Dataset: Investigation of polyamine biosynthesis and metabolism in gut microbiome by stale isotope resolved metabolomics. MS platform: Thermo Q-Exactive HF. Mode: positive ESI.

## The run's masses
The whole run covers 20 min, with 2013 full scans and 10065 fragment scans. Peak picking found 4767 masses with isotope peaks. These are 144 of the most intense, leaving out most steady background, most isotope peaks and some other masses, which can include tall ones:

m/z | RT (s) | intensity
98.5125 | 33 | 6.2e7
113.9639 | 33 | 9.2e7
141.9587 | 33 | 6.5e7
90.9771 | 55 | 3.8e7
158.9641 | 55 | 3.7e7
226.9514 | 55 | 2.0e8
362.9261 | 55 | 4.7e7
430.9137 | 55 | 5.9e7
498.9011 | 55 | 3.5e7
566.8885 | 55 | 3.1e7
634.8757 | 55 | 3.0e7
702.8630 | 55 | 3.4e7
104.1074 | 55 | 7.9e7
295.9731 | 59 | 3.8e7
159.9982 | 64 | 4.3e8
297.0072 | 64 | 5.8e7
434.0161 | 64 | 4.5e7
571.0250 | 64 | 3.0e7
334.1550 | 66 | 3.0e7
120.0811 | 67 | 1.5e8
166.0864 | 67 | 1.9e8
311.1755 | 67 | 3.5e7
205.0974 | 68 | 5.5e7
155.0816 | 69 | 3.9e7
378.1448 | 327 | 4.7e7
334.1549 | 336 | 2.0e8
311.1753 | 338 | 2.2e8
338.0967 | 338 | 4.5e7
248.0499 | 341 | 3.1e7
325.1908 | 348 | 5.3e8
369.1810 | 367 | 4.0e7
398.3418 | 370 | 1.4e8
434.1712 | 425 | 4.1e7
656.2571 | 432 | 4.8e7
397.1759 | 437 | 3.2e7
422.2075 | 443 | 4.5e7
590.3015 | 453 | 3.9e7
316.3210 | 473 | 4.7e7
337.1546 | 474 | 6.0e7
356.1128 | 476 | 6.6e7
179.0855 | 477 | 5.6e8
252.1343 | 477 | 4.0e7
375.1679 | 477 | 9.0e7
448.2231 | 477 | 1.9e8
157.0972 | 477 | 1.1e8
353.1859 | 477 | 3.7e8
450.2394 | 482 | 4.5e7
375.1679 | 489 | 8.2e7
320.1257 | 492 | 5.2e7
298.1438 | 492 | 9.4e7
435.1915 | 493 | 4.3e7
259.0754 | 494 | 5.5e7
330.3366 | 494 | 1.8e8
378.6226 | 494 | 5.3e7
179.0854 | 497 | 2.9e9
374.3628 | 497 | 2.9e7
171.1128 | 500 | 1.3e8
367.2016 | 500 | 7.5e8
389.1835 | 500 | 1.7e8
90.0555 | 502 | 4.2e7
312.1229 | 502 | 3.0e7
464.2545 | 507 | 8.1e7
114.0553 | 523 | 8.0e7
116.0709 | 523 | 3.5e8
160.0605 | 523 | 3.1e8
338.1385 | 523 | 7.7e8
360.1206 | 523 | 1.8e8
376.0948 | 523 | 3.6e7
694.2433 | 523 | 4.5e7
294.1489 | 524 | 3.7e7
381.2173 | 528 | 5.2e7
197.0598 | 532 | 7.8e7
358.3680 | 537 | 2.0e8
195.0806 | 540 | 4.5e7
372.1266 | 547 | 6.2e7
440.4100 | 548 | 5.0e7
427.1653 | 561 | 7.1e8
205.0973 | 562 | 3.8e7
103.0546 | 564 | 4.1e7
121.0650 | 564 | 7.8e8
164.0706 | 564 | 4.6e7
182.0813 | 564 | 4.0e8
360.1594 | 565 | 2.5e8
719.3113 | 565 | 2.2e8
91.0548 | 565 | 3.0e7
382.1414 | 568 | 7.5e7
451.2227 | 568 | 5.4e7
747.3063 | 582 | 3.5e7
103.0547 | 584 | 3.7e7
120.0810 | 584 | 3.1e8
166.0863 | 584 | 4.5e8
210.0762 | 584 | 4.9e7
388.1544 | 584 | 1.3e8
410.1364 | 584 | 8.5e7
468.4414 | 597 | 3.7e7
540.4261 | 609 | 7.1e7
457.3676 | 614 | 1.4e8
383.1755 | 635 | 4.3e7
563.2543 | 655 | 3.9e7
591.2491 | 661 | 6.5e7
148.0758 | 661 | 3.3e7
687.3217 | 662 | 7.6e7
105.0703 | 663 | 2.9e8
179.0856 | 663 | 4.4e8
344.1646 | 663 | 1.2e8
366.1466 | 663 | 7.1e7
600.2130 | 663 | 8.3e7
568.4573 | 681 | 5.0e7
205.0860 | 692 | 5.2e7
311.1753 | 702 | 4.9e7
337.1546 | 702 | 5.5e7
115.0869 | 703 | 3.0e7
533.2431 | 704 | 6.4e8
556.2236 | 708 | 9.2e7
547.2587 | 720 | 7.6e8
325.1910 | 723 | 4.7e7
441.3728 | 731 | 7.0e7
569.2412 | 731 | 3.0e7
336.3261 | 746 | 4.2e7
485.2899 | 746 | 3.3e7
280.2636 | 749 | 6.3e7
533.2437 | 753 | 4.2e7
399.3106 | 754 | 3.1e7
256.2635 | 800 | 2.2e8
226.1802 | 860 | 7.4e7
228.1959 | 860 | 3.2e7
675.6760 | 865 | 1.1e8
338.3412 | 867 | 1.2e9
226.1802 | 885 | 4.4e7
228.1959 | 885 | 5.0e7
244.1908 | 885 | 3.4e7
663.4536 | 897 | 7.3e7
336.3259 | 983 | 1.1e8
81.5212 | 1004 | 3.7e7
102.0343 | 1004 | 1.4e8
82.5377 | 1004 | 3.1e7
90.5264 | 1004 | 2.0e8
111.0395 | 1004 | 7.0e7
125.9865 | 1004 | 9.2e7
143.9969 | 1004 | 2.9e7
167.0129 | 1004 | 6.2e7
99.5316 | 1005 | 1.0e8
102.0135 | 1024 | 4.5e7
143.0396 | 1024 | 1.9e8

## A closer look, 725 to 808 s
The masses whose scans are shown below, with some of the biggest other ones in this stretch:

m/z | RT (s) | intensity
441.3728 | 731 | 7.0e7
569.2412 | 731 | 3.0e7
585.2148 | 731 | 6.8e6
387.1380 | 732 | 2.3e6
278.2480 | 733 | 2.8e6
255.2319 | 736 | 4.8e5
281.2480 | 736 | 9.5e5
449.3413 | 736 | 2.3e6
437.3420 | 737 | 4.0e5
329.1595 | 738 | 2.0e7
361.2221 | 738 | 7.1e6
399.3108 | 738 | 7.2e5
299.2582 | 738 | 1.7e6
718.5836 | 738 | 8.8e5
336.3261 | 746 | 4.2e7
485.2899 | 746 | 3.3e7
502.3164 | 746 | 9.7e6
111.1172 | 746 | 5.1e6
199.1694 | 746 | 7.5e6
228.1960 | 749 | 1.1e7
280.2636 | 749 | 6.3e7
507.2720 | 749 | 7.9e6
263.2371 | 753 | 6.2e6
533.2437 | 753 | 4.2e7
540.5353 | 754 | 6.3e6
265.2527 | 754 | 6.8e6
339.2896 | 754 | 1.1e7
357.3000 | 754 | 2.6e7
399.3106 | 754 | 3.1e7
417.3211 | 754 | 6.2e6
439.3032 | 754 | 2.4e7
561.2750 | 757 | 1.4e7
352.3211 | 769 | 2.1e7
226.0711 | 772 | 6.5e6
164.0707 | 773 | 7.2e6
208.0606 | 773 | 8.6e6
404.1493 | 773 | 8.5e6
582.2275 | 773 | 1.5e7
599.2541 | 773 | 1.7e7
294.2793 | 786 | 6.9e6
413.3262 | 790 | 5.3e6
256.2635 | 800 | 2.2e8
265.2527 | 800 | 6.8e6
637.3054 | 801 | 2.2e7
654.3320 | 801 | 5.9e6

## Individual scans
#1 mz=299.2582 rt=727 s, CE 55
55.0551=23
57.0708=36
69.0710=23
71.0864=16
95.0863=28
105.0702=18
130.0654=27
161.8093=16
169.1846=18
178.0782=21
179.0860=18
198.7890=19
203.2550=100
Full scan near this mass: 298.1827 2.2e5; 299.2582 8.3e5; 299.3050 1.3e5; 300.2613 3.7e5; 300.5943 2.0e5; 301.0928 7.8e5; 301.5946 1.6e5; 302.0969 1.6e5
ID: Ion formula probably C18H35O3+. Much of the strong signal is not assigned to this ion.

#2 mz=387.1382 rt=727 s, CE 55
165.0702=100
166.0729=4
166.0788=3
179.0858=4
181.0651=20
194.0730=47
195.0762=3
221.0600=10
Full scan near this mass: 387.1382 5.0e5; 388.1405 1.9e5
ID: Candidate ion formulas, none certain: C28H19O2+, score 0.85; C20H23N2O4S+, score 0.09. Under C28H19O2+: peaks explained: 221.0600 C15H9O2+, 181.0651 C13H9O+, 165.0702 C13H9+.

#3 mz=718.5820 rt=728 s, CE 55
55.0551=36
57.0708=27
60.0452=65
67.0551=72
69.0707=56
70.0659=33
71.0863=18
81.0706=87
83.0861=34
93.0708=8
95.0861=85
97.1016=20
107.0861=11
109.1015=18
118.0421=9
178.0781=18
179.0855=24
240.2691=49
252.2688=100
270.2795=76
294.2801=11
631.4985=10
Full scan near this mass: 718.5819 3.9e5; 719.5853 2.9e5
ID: A weak lead: HexCer 34:0;O3, C40H79NO9, [M+H]+. Confidence 0.67.
Annotated peaks: 294.2801: C19H36NO+; 270.2795: C17H36NO+; 252.2688: C17H34N+; 240.2691: C16H34N+; 179.0855: C14H11+; 178.0781: C14H10+•; 109.1015: C8H13+; 107.0861: C8H11+; 97.1016: C7H13+; 95.0861: C7H11+; 93.0708: C7H9+; 83.0861: C6H11+; 81.0706: C6H9+; 71.0863: C5H11+; 70.0659: C4H8N+; 69.0707: C5H9+; 67.0551: C5H7+; 60.0452: C2H6NO+; 57.0708: C4H9+; 55.0551: C4H7+

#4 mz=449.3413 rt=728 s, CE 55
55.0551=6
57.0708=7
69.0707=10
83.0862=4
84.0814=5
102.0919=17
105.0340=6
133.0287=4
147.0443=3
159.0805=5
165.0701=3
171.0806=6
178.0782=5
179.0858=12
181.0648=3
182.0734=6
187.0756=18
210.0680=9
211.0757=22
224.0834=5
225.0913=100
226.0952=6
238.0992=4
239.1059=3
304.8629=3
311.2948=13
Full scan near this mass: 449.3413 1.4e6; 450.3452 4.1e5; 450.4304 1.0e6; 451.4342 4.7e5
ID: Ion formula probably C31H45O2+. Confidence 0.70.
Annotated peaks: 311.2948: C20H39O2+; 225.0913: C15H13O2+; 211.0757: C14H11O2+; 187.0756: C12H11O2+; 179.0858: C14H11+; 171.0806: C12H11O+; 159.0805: C11H11O+; 133.0287: C8H5O2+; 105.0340: C7H5O+; 83.0862: C6H11+; 69.0707: C5H9+; 57.0708: C4H9+; 55.0551: C4H7+
Candidates, with the chance of each: 0.21 CC(=CCC1=C(C)C(=O)c2ccccc2C1=O)CCC=C(C)CCCC(C)CCCC(C)C as [M+H]+; 0.07 CC1=C(C=CC(C)(O)CCCC(C)CCCC(C)CCCC(C)C)C(=O)c2ccccc2C1=O as [M+H-H2O]+; 0.72 none of these

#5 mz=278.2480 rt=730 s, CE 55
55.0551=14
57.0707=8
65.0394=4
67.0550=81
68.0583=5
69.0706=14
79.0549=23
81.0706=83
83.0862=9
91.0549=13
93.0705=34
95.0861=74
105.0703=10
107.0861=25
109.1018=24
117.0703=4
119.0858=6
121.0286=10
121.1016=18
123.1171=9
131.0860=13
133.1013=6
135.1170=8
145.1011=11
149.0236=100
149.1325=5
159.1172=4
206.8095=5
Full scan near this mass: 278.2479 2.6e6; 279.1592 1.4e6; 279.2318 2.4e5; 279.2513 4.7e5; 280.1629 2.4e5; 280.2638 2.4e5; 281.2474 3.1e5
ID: Composition C18H32NO+; not identified further. Confidence 0.98.
Annotated peaks: 149.1325: C11H17+; 145.1011: C11H13+; 135.1170: C10H15+; 133.1013: C10H13+; 131.0860: C10H11+; 123.1171: C9H15+; 121.1016: C9H13+; 119.0858: C9H11+; 117.0703: C9H9+; 109.1018: C8H13+; 107.0861: C8H11+; 105.0703: C8H9+; 95.0861: C7H11+; 93.0705: C7H9+; 91.0549: C7H7+; 83.0862: C6H11+; 81.0706: C6H9+; 79.0549: C6H7+; 69.0706: C5H9+; 67.0550: C5H7+; 65.0394: C5H5+; 57.0707: C4H9+; 55.0551: C4H7+

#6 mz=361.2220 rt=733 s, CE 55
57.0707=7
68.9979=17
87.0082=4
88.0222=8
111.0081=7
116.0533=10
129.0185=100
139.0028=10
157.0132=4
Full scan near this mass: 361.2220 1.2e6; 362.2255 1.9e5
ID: Likely Tributyl citrate, CCCCOC(=O)CC(O)(CC(=O)OCCCC)C(=O)OCCCC or a close isomer (C18H32O7, [M+H]+). Confidence 0.83. Class: Carboxylic acids and derivatives.
Annotated peaks: 157.0132: C6H5O5+; 129.0185: C5H5O4+; 111.0081: C5H3O3+; 87.0082: C3H3O3+; 68.9979: C3HO2+; 57.0707: C4H9+
Candidates for C18H32O7 [M+H]+, with the chance of each: 0.37 Tributyl citrate, CCCCOC(=O)CC(O)(CC(=O)OCCCC)C(=O)OCCCC; 0.08 dibutyl 2-(1-butylperoxyethenyl)-2-hydroxybutanedioate, C=C(OOCCCC)C(O)(CC(=O)OCCCC)C(=O)OCCCC; 0.04 tris(2-methylpropyl) 2-hydroxypropane-1,2,3-tricarboxylate, CC(C)COC(=O)CC(O)(CC(=O)OCC(C)C)C(=O)OCC(C)C; 0.51 none of these

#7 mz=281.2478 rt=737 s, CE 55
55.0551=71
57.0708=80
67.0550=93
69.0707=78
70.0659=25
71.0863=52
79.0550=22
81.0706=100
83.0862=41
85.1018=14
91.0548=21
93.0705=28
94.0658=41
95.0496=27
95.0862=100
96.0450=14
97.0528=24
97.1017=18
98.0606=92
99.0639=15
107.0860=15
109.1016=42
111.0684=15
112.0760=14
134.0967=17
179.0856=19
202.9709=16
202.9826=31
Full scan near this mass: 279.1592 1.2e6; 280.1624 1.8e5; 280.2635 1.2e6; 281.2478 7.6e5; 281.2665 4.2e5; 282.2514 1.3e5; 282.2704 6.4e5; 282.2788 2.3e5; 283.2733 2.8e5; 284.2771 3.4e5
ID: Low-mass fragments fit 109.1016 C8H13+, 107.0860 C8H11+, 97.1017 C7H13+, 95.0862 C7H11+, 95.0496 C6H7O+, 93.0705 C7H9+, 85.1018 C6H13+, 83.0862 C6H11+, 81.0706 C6H9+, 79.0550 C6H7+, 71.0863 C5H11+, 70.0659 C4H8N+, 69.0707 C5H9+. Often a marker: 70.0659 (proline immonium); isomers are possible.

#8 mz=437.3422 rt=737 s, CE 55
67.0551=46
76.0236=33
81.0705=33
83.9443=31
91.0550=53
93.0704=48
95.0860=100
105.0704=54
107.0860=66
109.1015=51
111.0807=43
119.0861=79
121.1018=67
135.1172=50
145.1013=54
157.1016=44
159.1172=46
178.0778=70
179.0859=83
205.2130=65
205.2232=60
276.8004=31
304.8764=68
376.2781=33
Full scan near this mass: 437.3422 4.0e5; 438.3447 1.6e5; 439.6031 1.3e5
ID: Ion formula probably C30H45O2+. Confidence 0.81.
Annotated peaks: 376.2781: C27H36O+•; 179.0859: C14H11+; 178.0778: C14H10+•; 159.1172: C12H15+; 157.1016: C12H13+; 145.1013: C11H13+; 135.1172: C10H15+; 121.1018: C9H13+; 119.0861: C9H11+; 111.0807: C7H11O+; 109.1015: C8H13+; 107.0860: C8H11+; 105.0704: C8H9+; 95.0860: C7H11+; 93.0704: C7H9+; 91.0550: C7H7+; 81.0705: C6H9+; 67.0551: C5H7+

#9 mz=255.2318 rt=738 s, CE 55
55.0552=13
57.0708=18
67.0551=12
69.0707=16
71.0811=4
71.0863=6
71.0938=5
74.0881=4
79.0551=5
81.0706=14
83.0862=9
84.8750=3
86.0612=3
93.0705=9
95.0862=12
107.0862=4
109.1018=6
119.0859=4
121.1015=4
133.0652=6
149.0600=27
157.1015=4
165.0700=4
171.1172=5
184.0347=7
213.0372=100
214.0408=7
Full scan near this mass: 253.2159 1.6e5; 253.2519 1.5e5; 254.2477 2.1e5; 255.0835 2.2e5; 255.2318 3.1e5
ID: Composition C16H31O2+; not identified further. A better scan would help confirm this. Much of the strong signal is not assigned to this ion.

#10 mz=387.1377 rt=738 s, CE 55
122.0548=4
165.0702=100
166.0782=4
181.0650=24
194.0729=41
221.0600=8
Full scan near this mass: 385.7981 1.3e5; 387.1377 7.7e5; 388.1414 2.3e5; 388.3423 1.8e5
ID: Candidate ion formulas, none certain: C20H23N2O4S+, score 0.57; C28H19O2+, score 0.38. Top candidate: [M+H]+ of C20H22N2O4S.

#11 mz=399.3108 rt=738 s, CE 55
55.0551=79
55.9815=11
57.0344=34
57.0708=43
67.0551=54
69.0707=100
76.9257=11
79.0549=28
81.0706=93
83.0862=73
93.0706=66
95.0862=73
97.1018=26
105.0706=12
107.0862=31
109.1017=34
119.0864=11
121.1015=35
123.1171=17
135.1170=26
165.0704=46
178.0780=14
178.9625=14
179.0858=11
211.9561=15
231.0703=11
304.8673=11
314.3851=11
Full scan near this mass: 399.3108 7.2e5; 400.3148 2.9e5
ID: C23H43O5+; most likely C23H42O5 as [M+H]+. No structure assigned. Confidence 0.97. Class: Glycerolipids.
Annotated peaks: 135.1170: C10H15+; 123.1171: C9H15+; 121.1015: C9H13+; 119.0864: C9H11+; 109.1017: C8H13+; 107.0862: C8H11+; 105.0706: C8H9+; 97.1018: C7H13+; 95.0862: C7H11+; 93.0706: C7H9+; 83.0862: C6H11+; 81.0706: C6H9+; 79.0549: C6H7+; 69.0707: C5H9+; 67.0551: C5H7+; 57.0708: C4H9+; 57.0344: C3H5O+; 55.0551: C4H7+

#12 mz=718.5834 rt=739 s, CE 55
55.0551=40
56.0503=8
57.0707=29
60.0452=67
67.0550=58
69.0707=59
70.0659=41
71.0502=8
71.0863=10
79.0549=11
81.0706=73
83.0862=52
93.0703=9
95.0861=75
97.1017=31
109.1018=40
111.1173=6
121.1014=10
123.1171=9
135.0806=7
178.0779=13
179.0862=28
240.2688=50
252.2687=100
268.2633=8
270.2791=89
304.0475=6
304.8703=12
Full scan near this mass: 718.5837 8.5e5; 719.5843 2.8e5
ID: A weak lead: HexCer 34:0;O3, C40H79NO9, [M+H]+. Confidence 0.67.
Annotated peaks: 252.2687: C17H34N+; 240.2688: C16H34N+; 179.0862: C14H11+; 178.0779: C14H10+•; 135.0806: C9H11O+; 123.1171: C9H15+; 121.1014: C9H13+; 111.1173: C8H15+; 109.1018: C8H13+; 97.1017: C7H13+; 95.0861: C7H11+; 93.0703: C7H9+; 83.0862: C6H11+; 81.0706: C6H9+; 79.0549: C6H7+; 71.0863: C5H11+; 71.0502: C4H7O+; 70.0659: C4H8N+; 69.0707: C5H9+; 67.0550: C5H7+; 60.0452: C2H6NO+; 57.0707: C4H9+; 56.0503: C3H6N+; 55.0551: C4H7+

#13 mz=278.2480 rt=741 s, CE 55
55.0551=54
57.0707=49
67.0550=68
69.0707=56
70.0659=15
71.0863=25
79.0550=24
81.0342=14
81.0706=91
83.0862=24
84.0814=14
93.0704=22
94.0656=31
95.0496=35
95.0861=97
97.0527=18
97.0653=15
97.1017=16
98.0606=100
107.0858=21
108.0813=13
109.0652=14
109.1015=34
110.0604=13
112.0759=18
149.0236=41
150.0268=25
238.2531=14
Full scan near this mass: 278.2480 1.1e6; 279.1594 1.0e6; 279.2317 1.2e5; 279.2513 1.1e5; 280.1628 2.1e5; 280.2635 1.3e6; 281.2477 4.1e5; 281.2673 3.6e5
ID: Ion formula probably C18H32NO+. Confidence 0.69.
Annotated peaks: 112.0759: C6H10NO+; 110.0604: C6H8NO+; 109.1015: C8H13+; 109.0652: C7H9O+; 108.0813: C7H10N+; 107.0858: C8H11+; 98.0606: C5H8NO+; 97.1017: C7H13+; 97.0653: C6H9O+; 95.0861: C7H11+; 95.0496: C6H7O+; 94.0656: C6H8N+; 93.0704: C7H9+; 84.0814: C5H10N+; 83.0862: C6H11+; 81.0706: C6H9+; 81.0342: C5H5O+; 79.0550: C6H7+; 71.0863: C5H11+; 70.0659: C4H8N+; 69.0707: C5H9+; 67.0550: C5H7+; 57.0707: C4H9+; 55.0551: C4H7+

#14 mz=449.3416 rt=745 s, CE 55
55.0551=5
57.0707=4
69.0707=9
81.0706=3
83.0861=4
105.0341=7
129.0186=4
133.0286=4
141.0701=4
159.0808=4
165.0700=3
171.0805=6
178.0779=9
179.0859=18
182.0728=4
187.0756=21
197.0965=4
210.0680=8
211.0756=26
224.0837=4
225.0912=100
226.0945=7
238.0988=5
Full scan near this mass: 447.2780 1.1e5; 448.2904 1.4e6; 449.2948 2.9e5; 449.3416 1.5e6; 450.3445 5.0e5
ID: Ion formula probably C31H45O2+. Confidence 0.70.
Annotated peaks: 225.0912: C15H13O2+; 211.0756: C14H11O2+; 187.0756: C12H11O2+; 179.0859: C14H11+; 171.0805: C12H11O+; 159.0808: C11H11O+; 133.0286: C8H5O2+; 105.0341: C7H5O+; 83.0861: C6H11+; 69.0707: C5H9+; 57.0707: C4H9+; 55.0551: C4H7+
Candidates, with the chance of each: 0.21 CC(=CCC1=C(C)C(=O)c2ccccc2C1=O)CCC=C(C)CCCC(C)CCCC(C)C as [M+H]+; 0.07 CC1=C(C=CC(C)(O)CCCC(C)CCCC(C)CCCC(C)C)C(=O)c2ccccc2C1=O as [M+H-H2O]+; 0.72 none of these

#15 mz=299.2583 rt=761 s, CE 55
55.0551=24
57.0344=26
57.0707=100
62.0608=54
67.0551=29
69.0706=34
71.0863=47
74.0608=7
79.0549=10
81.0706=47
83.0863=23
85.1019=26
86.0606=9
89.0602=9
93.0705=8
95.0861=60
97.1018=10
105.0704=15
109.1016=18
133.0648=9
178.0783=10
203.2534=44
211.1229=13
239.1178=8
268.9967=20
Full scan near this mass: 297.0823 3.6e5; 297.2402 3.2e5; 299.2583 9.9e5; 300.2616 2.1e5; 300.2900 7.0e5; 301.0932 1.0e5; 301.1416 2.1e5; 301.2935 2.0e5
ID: Probably MG 15:0, C18H36O4, as [M+H-H2O]+. Confidence 0.77.
Annotated peaks: 109.1016: C8H13+; 105.0704: C8H9+; 97.1018: C7H13+; 95.0861: C7H11+; 93.0705: C7H9+; 85.1019: C6H13+; 83.0863: C6H11+; 81.0706: C6H9+; 79.0549: C6H7+; 71.0863: C5H11+; 69.0706: C5H9+; 67.0551: C5H7+; 57.0707: C4H9+; 57.0344: C3H5O+; 55.0551: C4H7+

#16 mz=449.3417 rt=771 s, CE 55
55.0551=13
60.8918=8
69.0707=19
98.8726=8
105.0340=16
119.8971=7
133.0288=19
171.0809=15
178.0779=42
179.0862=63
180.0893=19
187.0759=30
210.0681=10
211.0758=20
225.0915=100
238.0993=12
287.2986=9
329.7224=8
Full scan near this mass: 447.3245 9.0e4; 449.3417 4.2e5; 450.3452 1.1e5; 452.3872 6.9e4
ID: Ion formula probably C31H45O2+. Confidence 0.70.
Annotated peaks: 238.0993: C16H14O2+•; 225.0915: C15H13O2+; 211.0758: C14H11O2+; 187.0759: C12H11O2+; 179.0862: C14H11+; 178.0779: C14H10+•; 171.0809: C12H11O+; 133.0288: C8H5O2+; 105.0340: C7H5O+; 69.0707: C5H9+; 55.0551: C4H7+

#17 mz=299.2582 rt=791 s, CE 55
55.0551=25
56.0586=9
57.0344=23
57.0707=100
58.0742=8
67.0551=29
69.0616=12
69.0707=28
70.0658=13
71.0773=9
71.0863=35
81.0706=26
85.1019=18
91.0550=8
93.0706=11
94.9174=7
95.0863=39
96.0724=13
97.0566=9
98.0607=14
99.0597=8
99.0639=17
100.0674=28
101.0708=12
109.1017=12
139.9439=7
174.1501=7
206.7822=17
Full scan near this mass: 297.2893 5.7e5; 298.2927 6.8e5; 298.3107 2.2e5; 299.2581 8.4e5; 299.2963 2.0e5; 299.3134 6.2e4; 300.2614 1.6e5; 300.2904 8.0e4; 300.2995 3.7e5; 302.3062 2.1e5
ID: Low-mass fragments fit 109.1017 C8H13+, 98.0607 C5H8NO+, 95.0863 C7H11+, 93.0706 C7H9+, 91.0550 C7H7+, 85.1019 C6H13+, 81.0706 C6H9+, 70.0658 C4H8N+.

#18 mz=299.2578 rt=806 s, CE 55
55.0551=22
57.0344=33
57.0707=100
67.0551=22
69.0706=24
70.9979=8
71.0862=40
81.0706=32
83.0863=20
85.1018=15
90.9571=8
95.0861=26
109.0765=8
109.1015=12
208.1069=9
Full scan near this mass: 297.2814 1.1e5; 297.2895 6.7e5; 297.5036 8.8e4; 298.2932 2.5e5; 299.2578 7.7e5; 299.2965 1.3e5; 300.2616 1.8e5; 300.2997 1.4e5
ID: A weak lead: MG 15:0, C18H36O4, [M+H-H2O]+. Confidence 0.51.
Annotated peaks: 109.1015: C8H13+; 95.0861: C7H11+; 85.1018: C6H13+; 83.0863: C6H11+; 81.0706: C6H9+; 71.0862: C5H11+; 69.0706: C5H9+; 67.0551: C5H7+; 57.0707: C4H9+; 57.0344: C3H5O+; 55.0551: C4H7+

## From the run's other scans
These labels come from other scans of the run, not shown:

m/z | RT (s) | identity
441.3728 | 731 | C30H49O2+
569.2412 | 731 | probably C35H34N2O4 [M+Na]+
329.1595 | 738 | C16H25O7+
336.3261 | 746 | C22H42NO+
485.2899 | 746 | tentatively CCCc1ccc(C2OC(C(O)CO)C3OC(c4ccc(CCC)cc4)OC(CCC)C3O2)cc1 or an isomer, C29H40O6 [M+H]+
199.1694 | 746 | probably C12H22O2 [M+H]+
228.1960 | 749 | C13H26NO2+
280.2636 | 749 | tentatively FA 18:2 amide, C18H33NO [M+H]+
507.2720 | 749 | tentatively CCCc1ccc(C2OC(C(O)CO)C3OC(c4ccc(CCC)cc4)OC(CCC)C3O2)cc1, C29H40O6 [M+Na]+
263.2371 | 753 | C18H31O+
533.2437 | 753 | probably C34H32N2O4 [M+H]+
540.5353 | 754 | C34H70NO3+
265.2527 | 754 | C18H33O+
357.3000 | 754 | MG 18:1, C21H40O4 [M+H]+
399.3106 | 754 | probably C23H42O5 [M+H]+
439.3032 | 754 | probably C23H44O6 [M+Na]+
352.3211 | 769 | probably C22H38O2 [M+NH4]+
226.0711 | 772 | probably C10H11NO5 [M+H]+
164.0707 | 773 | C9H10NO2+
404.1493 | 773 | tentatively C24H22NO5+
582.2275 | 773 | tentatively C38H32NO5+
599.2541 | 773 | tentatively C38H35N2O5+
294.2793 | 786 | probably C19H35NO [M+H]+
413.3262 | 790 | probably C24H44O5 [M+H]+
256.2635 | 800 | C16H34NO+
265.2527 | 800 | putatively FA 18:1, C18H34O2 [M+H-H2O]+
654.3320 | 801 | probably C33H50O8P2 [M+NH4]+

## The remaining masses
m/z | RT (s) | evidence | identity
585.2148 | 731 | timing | probably [M+K]+ of the molecule that gives 569.2412 (C35H34N2O4)
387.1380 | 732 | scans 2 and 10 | no label
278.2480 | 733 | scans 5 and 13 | C18H32NO+
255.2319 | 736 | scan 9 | probably C16H31O2+ (the spectrum may be mixed)
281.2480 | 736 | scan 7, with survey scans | probably an isotope peak of 278.2480
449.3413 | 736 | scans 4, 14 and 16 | tentatively C31H45O2+
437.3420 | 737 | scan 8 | tentatively C30H45O2+
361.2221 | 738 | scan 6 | likely Tributyl citrate or an isomer, C18H32O7 [M+H]+, usually a lab contaminant
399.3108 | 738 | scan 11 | probably C23H42O5 [M+H]+
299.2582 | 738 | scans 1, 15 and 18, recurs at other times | likely MG 15:0, C18H36O4 [M+H-H2O]+ (perhaps background, or a peak's tail)
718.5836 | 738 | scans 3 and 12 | tentatively HexCer 34:0;O3, C40H79NO9 [M+H]+
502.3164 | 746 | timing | probably [M+NH4]+ of the molecule that gives 485.2899 (C29H40O6)
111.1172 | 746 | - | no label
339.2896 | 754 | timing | probably [M+H-H2O]+ of the molecule that gives 357.3000 (MG 18:1)
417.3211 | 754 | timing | probably [M+H]+ of the molecule that gives 439.3032 (C23H44O6)
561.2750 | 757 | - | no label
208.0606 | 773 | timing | probably [M+H-H2O]+ of the molecule that gives 226.0711 (C10H11NO5)
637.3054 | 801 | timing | probably [M+H]+ of the molecule that gives 654.3320 (C33H50O8P2)

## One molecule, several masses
- At 731 s, 2 masses probably come from one molecule, C35H34N2O4: 569.2412 [M+Na]+ and 585.2148 [M+K]+.
- At 746 s, 2 masses probably come from one molecule, tentatively CCCc1ccc(C2OC(C(O)CO)C3OC(c4ccc(CCC)cc4)OC(CCC)C3O2)cc1 or an isomer (C29H40O6): 485.2899 [M+H]+ and 502.3164 [M+NH4]+.
- At 754 s, 2 masses probably come from one molecule, MG 18:1 (C21H40O4): 357.3000 [M+H]+ and 339.2896 [M+H-H2O]+.
- At 754 s, 2 masses probably come from one molecule, C23H44O6: 439.3032 [M+Na]+ and 417.3211 [M+H]+.
- At 772 s, 2 masses probably come from one molecule, C10H11NO5: 226.0711 [M+H]+ and 208.0606 [M+H-H2O]+.
- At 801 s, 2 masses probably come from one molecule, C33H50O8P2: 654.3320 [M+NH4]+ and 637.3054 [M+H]+.